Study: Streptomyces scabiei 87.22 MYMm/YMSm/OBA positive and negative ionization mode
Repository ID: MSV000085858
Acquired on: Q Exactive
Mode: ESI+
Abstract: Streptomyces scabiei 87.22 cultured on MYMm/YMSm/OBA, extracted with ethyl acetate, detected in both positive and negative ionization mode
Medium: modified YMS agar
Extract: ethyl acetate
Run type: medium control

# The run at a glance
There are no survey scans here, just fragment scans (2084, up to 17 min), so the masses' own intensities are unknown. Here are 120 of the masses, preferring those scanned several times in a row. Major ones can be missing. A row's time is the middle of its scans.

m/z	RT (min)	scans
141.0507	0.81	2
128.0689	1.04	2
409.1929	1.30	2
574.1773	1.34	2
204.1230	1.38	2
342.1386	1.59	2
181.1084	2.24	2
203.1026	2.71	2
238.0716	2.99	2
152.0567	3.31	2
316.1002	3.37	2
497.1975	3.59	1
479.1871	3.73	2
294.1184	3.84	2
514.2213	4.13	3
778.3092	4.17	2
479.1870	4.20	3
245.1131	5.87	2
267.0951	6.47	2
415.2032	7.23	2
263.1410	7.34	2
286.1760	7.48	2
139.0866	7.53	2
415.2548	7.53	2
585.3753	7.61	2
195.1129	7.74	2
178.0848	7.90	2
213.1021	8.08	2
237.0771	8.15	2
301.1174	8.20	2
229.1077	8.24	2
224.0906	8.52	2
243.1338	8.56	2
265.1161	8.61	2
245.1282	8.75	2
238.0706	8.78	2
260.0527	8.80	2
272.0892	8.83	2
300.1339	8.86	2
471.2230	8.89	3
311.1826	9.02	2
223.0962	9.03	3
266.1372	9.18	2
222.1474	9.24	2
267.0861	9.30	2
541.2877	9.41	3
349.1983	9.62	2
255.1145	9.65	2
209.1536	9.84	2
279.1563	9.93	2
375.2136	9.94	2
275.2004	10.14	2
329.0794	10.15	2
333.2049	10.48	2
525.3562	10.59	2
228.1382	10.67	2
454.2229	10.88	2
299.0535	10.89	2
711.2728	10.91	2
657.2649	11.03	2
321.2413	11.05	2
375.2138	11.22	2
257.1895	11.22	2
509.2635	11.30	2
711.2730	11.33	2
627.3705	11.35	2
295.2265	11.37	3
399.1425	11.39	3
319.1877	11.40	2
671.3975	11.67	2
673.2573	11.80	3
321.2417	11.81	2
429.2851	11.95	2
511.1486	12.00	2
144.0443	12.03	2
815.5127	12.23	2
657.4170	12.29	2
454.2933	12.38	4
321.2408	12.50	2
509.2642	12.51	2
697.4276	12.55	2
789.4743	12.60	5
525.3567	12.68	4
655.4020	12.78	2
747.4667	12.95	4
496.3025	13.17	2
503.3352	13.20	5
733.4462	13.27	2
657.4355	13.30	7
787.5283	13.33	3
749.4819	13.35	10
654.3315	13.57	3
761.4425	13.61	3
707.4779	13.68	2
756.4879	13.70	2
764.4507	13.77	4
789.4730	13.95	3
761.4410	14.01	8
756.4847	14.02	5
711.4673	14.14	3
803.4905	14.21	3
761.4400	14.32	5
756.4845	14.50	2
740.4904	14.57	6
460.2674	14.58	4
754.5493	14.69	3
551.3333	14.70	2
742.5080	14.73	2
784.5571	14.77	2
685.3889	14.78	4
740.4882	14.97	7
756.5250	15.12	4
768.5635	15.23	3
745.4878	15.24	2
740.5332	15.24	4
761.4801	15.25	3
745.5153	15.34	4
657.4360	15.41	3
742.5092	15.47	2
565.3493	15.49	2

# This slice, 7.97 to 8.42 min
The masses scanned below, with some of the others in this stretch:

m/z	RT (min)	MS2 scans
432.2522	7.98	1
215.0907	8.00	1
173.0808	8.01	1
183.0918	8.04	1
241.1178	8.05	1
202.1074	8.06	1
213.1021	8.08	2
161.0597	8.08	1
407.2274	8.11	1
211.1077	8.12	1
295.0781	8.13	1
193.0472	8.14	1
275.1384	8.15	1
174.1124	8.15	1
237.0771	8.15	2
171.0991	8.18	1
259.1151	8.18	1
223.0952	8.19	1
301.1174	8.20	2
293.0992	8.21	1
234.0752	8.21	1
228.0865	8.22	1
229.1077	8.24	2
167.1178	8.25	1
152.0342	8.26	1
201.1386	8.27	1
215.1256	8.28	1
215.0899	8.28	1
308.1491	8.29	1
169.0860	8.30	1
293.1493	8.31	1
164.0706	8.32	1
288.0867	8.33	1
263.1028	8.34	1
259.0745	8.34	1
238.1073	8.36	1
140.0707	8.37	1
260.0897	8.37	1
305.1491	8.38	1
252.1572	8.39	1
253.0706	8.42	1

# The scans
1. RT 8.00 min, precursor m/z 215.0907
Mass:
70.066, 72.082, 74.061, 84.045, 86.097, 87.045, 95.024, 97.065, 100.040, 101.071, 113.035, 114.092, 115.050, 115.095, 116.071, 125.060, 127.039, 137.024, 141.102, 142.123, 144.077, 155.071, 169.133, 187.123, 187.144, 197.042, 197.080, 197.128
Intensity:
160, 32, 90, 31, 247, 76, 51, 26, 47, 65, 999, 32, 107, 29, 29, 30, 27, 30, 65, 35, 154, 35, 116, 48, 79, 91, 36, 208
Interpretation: Low-mass fragments fit 144.077 C5H10N3O2+, 141.102 C7H13N2O+, 95.024 C4H3N2O+, 87.045 C4H7O2+. No confident formula. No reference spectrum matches.

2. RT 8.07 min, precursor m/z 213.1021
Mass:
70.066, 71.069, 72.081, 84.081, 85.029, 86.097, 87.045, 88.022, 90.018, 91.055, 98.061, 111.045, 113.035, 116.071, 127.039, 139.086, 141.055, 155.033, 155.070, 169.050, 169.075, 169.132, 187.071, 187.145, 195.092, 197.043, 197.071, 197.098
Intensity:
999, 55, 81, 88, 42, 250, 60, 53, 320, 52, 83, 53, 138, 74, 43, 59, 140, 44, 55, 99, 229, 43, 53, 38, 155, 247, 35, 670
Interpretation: C13H13N2O+; most likely C13H12N2O as [M+H]+. No structure assigned.

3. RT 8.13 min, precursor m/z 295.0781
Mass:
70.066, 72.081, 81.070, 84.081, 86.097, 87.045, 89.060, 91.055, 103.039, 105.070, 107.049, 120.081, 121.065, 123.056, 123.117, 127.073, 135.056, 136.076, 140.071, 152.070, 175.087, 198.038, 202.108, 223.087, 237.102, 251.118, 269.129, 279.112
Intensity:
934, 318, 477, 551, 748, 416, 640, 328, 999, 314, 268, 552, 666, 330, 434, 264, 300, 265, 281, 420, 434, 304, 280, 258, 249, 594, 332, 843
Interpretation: Best ion formula, uncertain: C10H19N2O4S2+. The call may need more than this one scan. Estimated probability 0.62.
Candidates for C10H18N2O4S2 [M+H]+, with the chance of each:
  26% CCC(C)C1=NC(C(=O)NCCS(=O)(=O)O)CS1
  74% other
Peak formulas, by exact mass:
  70.066 C4H8N+
  72.081 C4H10N+
  81.070 C6H9+
  84.081 C5H10N+
  86.097 C5H12N+
  87.045 C4H7O2+
  89.060 C4H9O2+
  91.055 C7H7+
  103.039 C4H7O3+ (loss of C6H12N2OS2)
  105.070 C8H9+
  107.049 C7H7O+
  120.081 C8H10N+
  121.065 C8H9O+
  123.056 C6H7N2O+
  123.117 C9H15+ (loss of CH4N2O4S2)
  135.056 C7H7N2O+
  136.076 C8H10NO+
  140.071 C7H10NO2+ (loss of C3H9NO2S2)
  152.070 C8H10NO2+
  175.087 C10H11N2O+
  202.108 C9H16NO4+ (loss of CH3NS2)

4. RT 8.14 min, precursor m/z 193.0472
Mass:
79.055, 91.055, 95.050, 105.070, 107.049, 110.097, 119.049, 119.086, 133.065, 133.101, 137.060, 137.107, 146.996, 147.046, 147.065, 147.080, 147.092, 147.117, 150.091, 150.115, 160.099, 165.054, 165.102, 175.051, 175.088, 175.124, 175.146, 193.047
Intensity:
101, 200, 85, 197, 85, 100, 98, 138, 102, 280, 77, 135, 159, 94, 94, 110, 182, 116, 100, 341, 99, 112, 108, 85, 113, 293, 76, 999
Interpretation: Low-mass fragments fit 107.049 C7H7O+, 95.050 C6H7O+, 91.055 C7H7+, 79.055 C6H7+. No confident formula. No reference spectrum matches.

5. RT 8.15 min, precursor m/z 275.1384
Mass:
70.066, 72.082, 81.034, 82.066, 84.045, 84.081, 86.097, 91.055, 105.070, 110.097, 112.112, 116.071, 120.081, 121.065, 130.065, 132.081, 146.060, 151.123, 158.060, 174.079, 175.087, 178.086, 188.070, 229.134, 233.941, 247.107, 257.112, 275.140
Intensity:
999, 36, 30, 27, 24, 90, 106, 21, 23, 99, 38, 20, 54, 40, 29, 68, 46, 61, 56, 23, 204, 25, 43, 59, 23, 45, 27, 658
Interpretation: Low-mass fragments fit 132.081 C9H10N+, 120.081 C8H10N+, 110.097 C7H12N+, 86.097 C5H12N+, 84.081 C5H10N+. No confident formula. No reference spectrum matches.

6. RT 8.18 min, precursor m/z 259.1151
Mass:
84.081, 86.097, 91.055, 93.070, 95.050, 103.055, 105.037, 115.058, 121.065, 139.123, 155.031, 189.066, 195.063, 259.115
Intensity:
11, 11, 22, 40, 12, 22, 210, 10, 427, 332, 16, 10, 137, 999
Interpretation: Low-mass fragments fit 139.123 C8H15N2+, 121.065 C8H9O+, 103.055 C8H7+, 93.070 C7H9+, 91.055 C7H7+. No confident formula. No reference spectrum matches.

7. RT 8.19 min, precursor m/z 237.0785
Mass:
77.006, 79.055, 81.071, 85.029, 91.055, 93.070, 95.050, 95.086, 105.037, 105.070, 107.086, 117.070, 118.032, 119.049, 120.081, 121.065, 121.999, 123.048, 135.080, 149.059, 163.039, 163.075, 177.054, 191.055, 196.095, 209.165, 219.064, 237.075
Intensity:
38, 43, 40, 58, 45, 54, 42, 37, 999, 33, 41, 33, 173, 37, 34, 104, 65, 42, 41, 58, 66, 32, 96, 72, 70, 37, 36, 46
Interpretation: Neutral losses: C5H8O4 to 105.037. Low-mass fragments fit 121.065 C8H9O+, 93.070 C7H9+, 85.029 C4H5O2+. Candidate ion formulas, none certain: C9H17O5S+ 0.26. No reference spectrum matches.

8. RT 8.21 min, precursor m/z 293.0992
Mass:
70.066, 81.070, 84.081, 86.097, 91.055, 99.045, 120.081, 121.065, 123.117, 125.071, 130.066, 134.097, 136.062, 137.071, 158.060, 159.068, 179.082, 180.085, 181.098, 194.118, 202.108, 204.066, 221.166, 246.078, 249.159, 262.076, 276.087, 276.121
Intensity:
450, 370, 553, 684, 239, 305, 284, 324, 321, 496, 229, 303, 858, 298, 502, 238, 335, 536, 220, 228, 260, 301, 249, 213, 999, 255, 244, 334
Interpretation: Low-mass fragments fit 136.062 C5H6N5+, 125.071 C6H9N2O+, 123.117 C9H15+, 121.065 C8H9O+, 84.081 C5H10N+, 81.070 C6H9+. No confident formula. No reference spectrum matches.

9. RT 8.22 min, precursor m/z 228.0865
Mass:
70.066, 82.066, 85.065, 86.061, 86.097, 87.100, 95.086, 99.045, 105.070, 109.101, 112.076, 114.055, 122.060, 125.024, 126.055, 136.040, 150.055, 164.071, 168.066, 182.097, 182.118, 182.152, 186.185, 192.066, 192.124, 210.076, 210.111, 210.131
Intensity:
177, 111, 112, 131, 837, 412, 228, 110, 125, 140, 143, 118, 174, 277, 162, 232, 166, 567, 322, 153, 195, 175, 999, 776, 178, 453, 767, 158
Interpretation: C10H14NO5+; most likely C10H13NO5 as [M+H]+. No structure assigned. Estimated probability 0.98.
Peak formulas, by exact mass:
  70.066 C4H8N+ (loss of C6H6O5)
  82.066 C5H8N+ (loss of C5H6O5)
  85.065 C5H9O+ (loss of C5H5NO4)
  86.061 C4H8NO+ (loss of C6H6O4)
  95.086 C7H11+ (loss of C3H3NO5)
  99.045 C5H7O2+ (loss of C5H7NO3)
  105.070 C8H9+ (loss of C2H5NO5)
  109.101 C8H13+ (loss of C2HNO5)
  112.076 C6H10NO+ (loss of C4H4O4)
  114.055 C5H8NO2+ (loss of C5H6O3)
  122.060 C7H8NO+ (loss of C3H6O4)
  125.024 C6H5O3+ (loss of C4H9NO2)
  126.055 C6H8NO2+ (loss of C4H6O3)
  136.040 C7H6NO2+ (loss of C3H8O3)
  150.055 C8H8NO2+ (loss of C2H6O3)
  164.071 C9H10NO2+ (loss of CH2O2 + H2O)
  168.066 C8H10NO3+ (loss of C2H4O2)
  192.066 C10H10NO3+ (loss of 2 H2O)
  210.076 C10H12NO4+ (loss of H2O)

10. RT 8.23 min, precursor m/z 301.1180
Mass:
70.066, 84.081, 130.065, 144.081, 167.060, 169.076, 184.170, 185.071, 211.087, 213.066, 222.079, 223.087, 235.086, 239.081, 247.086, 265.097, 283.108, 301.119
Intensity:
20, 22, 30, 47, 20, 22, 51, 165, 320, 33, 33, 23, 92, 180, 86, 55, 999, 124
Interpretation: Tentatively 3,4,5-trihydroxy-1-(9H-pyrido[3,4-b]indol-1-yl)pentan-1-one, O=C(CC(O)C(O)CO)c1nccc2c1[nH]c1ccccc12 (C16H16N2O4, [M+H]+). Estimated probability 0.63.
Candidates for C16H16N2O4 [M+H]+, with the chance of each:
  63% 3,4,5-trihydroxy-1-(9H-pyrido[3,4-b]indol-1-yl)pentan-1-one, O=C(CC(O)C(O)CO)c1nccc2c1[nH]c1ccccc12
  3% 3,4,5-trihydroxy-2-(9H-pyrido[3,4-b]indol-1-yl)pentanal, O=CC(c1nccc2c1[nH]c1ccccc12)C(O)C(O)CO
  34% other
Peak formulas, by exact mass:
  144.081 C10H10N+ (loss of C6H7NO4)
  185.071 C11H9N2O+ (loss of C5H8O3)
  211.087 C13H11N2O+ (loss of C3H6O3)
  235.086 C15H11N2O+
  239.081 C14H11N2O2+ (loss of C2H6O2)
  247.086 C16H11N2O+ (loss of 3 H2O)
  265.097 C16H13N2O2+ (loss of 2 H2O)
  283.108 C16H15N2O3+ (loss of H2O)
  301.119 C16H17N2O4+ (precursor)

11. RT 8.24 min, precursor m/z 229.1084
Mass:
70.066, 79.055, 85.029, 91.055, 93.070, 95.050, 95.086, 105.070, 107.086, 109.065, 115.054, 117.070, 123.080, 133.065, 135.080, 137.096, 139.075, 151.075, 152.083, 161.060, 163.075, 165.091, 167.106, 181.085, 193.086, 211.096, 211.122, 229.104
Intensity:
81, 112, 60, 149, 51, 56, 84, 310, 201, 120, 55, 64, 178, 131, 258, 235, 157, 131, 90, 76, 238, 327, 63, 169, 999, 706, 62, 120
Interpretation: Low-mass fragments fit 137.096 C9H13O+, 135.080 C9H11O+, 123.080 C8H11O+, 109.065 C7H9O+, 107.086 C8H11+, 105.070 C8H9+, 95.086 C7H11+, 95.050 C6H7O+, 93.070 C7H9+, 91.055 C7H7+, 85.029 C4H5O2+, 79.055 C6H7+, 70.066 C4H8N+. No confident formula. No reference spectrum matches.

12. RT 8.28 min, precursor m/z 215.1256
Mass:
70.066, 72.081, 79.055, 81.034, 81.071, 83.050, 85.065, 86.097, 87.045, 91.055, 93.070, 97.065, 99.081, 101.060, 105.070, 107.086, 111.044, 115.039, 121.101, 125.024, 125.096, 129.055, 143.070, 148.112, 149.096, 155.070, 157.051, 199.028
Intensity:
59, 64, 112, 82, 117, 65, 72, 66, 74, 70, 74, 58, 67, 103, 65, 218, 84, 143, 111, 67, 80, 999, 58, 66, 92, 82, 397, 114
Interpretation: Low-mass fragments fit 155.070 C8H11O3+, 148.112 C10H14N+, 143.070 C7H11O3+, 86.097 C5H12N+. No confident formula. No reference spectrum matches.

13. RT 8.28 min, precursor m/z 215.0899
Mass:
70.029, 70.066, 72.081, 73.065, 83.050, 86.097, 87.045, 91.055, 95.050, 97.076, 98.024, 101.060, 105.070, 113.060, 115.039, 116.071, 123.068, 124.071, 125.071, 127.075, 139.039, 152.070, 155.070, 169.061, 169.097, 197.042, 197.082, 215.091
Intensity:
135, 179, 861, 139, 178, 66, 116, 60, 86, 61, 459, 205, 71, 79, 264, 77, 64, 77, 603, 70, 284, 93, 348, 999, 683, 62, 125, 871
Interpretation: Neutral losses: C2H4O2 to 155.070. Low-mass fragments fit 169.097 C8H13N2O2+, 169.061 C7H9N2O3+, 155.070 C8H11O3+, 152.070 C8H10NO2+, 139.039 C7H7O3+, 127.075 C7H11O2+, 125.071 C6H9N2O+, 115.039 C5H7O3+, 113.060 C6H9O2+, 105.070 C8H9+, 101.060 C5H9O2+, 97.076 C5H9N2+, 91.055 C7H7+, 87.045 C4H7O2+. No confident formula. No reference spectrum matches.

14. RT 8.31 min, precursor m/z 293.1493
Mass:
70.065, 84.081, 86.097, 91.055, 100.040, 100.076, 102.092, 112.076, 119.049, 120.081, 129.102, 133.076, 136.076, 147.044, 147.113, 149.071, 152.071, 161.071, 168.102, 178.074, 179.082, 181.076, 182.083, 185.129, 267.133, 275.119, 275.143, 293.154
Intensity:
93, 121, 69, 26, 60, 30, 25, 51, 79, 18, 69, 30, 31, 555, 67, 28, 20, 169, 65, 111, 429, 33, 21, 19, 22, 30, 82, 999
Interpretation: Candidate ion formulas, none certain: C15H21N2O4+ 0.72. If right, neutral C15H20N2O4, [M+H]+. Assuming C15H21N2O4+: assigned ions: 181.076 C12H9N2+, 179.082 C9H11N2O2+, 168.102 C9H14NO2+, 161.071 C9H9N2O+, 149.071 C8H9N2O+, 147.113 C6H15N2O2+, 147.044 C9H7O2+, 136.076 C8H10NO+, 133.076 C8H9N2+, 129.102 C6H13N2O+, 119.049 C8H7O+, 112.076 C6H10NO+, 102.092 C5H12NO+, 100.076 C5H10NO+, 100.040 C4H6NO2+, 91.055 C7H7+, 86.097 C5H12N+, 84.081 C5H10N+, 70.065 C4H8N+. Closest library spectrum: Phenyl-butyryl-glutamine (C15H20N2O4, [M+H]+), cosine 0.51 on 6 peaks; too weak to name it.

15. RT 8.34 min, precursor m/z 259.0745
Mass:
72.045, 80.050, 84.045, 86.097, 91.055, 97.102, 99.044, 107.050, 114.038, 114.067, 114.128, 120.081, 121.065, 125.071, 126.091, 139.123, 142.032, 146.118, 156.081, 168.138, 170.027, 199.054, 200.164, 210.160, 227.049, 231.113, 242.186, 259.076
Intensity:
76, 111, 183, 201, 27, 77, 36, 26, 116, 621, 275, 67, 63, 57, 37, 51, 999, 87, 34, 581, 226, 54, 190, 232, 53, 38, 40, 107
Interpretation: Low-mass fragments fit 139.123 C8H15N2+, 125.071 C6H9N2O+, 121.065 C8H9O+, 120.081 C8H10N+, 97.102 C7H13+, 86.097 C5H12N+, 84.045 C4H6NO+, 80.050 C5H6N+. No confident formula. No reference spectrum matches.

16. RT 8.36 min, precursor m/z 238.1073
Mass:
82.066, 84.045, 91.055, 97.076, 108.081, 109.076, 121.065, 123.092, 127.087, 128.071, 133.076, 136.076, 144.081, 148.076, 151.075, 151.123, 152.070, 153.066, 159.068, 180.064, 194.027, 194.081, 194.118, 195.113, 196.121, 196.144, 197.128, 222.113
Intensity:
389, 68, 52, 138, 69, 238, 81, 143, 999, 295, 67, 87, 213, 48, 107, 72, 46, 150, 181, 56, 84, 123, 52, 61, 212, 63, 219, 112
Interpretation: Best ion formula, uncertain: C12H16NO4+. The call may need more than this one scan. Much of the strong signal is not assigned to this ion.

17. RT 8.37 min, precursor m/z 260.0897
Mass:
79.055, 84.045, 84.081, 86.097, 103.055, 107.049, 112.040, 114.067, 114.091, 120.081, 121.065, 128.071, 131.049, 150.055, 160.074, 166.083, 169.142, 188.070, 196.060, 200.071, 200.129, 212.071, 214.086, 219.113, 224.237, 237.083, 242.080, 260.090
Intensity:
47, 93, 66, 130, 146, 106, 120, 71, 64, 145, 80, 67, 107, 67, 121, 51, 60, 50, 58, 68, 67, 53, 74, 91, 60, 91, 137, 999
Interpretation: Neutral losses: H2O to 242.080. Low-mass fragments fit 128.071 C6H10NO2+, 121.065 C8H9O+, 120.081 C8H10N+, 114.091 C6H12NO+, 114.067 C4H8N3O+, 112.040 C5H6NO2+, 107.049 C7H7O+, 103.055 C8H7+, 86.097 C5H12N+, 84.045 C4H6NO+, 79.055 C6H7+. No confident formula. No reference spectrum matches.

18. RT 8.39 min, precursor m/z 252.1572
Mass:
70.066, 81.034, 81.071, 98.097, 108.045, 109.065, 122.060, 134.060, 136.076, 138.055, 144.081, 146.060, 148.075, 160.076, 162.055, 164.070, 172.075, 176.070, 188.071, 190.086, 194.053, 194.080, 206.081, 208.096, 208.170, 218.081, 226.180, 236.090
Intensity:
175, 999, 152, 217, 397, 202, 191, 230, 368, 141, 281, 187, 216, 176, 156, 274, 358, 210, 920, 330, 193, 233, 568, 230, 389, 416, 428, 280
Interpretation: Low-mass fragments fit 148.075 C9H10NO+, 98.097 C6H12N+. No confident formula. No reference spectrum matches.

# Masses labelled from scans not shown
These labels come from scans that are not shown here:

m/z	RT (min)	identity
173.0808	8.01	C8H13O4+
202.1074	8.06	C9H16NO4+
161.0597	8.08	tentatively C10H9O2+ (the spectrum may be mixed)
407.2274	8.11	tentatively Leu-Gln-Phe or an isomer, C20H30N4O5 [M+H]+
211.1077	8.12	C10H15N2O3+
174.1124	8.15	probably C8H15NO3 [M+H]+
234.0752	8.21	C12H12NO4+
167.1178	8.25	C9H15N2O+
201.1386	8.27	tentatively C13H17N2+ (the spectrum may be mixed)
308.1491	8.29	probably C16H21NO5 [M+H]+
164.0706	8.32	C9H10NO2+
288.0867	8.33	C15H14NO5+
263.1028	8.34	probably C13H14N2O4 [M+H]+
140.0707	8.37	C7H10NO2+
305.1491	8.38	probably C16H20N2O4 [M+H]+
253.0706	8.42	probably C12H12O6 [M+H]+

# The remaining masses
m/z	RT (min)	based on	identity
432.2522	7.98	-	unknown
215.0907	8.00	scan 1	unknown
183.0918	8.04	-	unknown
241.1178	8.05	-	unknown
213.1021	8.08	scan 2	probably C13H12N2O [M+H]+
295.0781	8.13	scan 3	tentatively C10H19N2O4S2+
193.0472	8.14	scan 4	unknown
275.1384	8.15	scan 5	unknown
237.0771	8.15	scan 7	unknown
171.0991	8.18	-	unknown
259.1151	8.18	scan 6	unknown
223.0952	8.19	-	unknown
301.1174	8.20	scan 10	tentatively 3,4,5-trihydroxy-1-(9H-pyrido[3,4-b]indol-1-yl)pentan-1-one, C16H16N2O4 [M+H]+
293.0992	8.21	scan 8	unknown
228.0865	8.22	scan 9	probably C10H13NO5 [M+H]+
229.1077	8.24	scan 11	unknown
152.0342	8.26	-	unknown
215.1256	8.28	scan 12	unknown
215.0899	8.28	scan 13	unknown
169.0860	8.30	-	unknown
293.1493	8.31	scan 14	unknown
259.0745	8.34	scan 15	unknown
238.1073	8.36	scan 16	tentatively C12H16NO4+ (the spectrum may be mixed)
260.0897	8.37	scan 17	unknown
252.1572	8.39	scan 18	unknown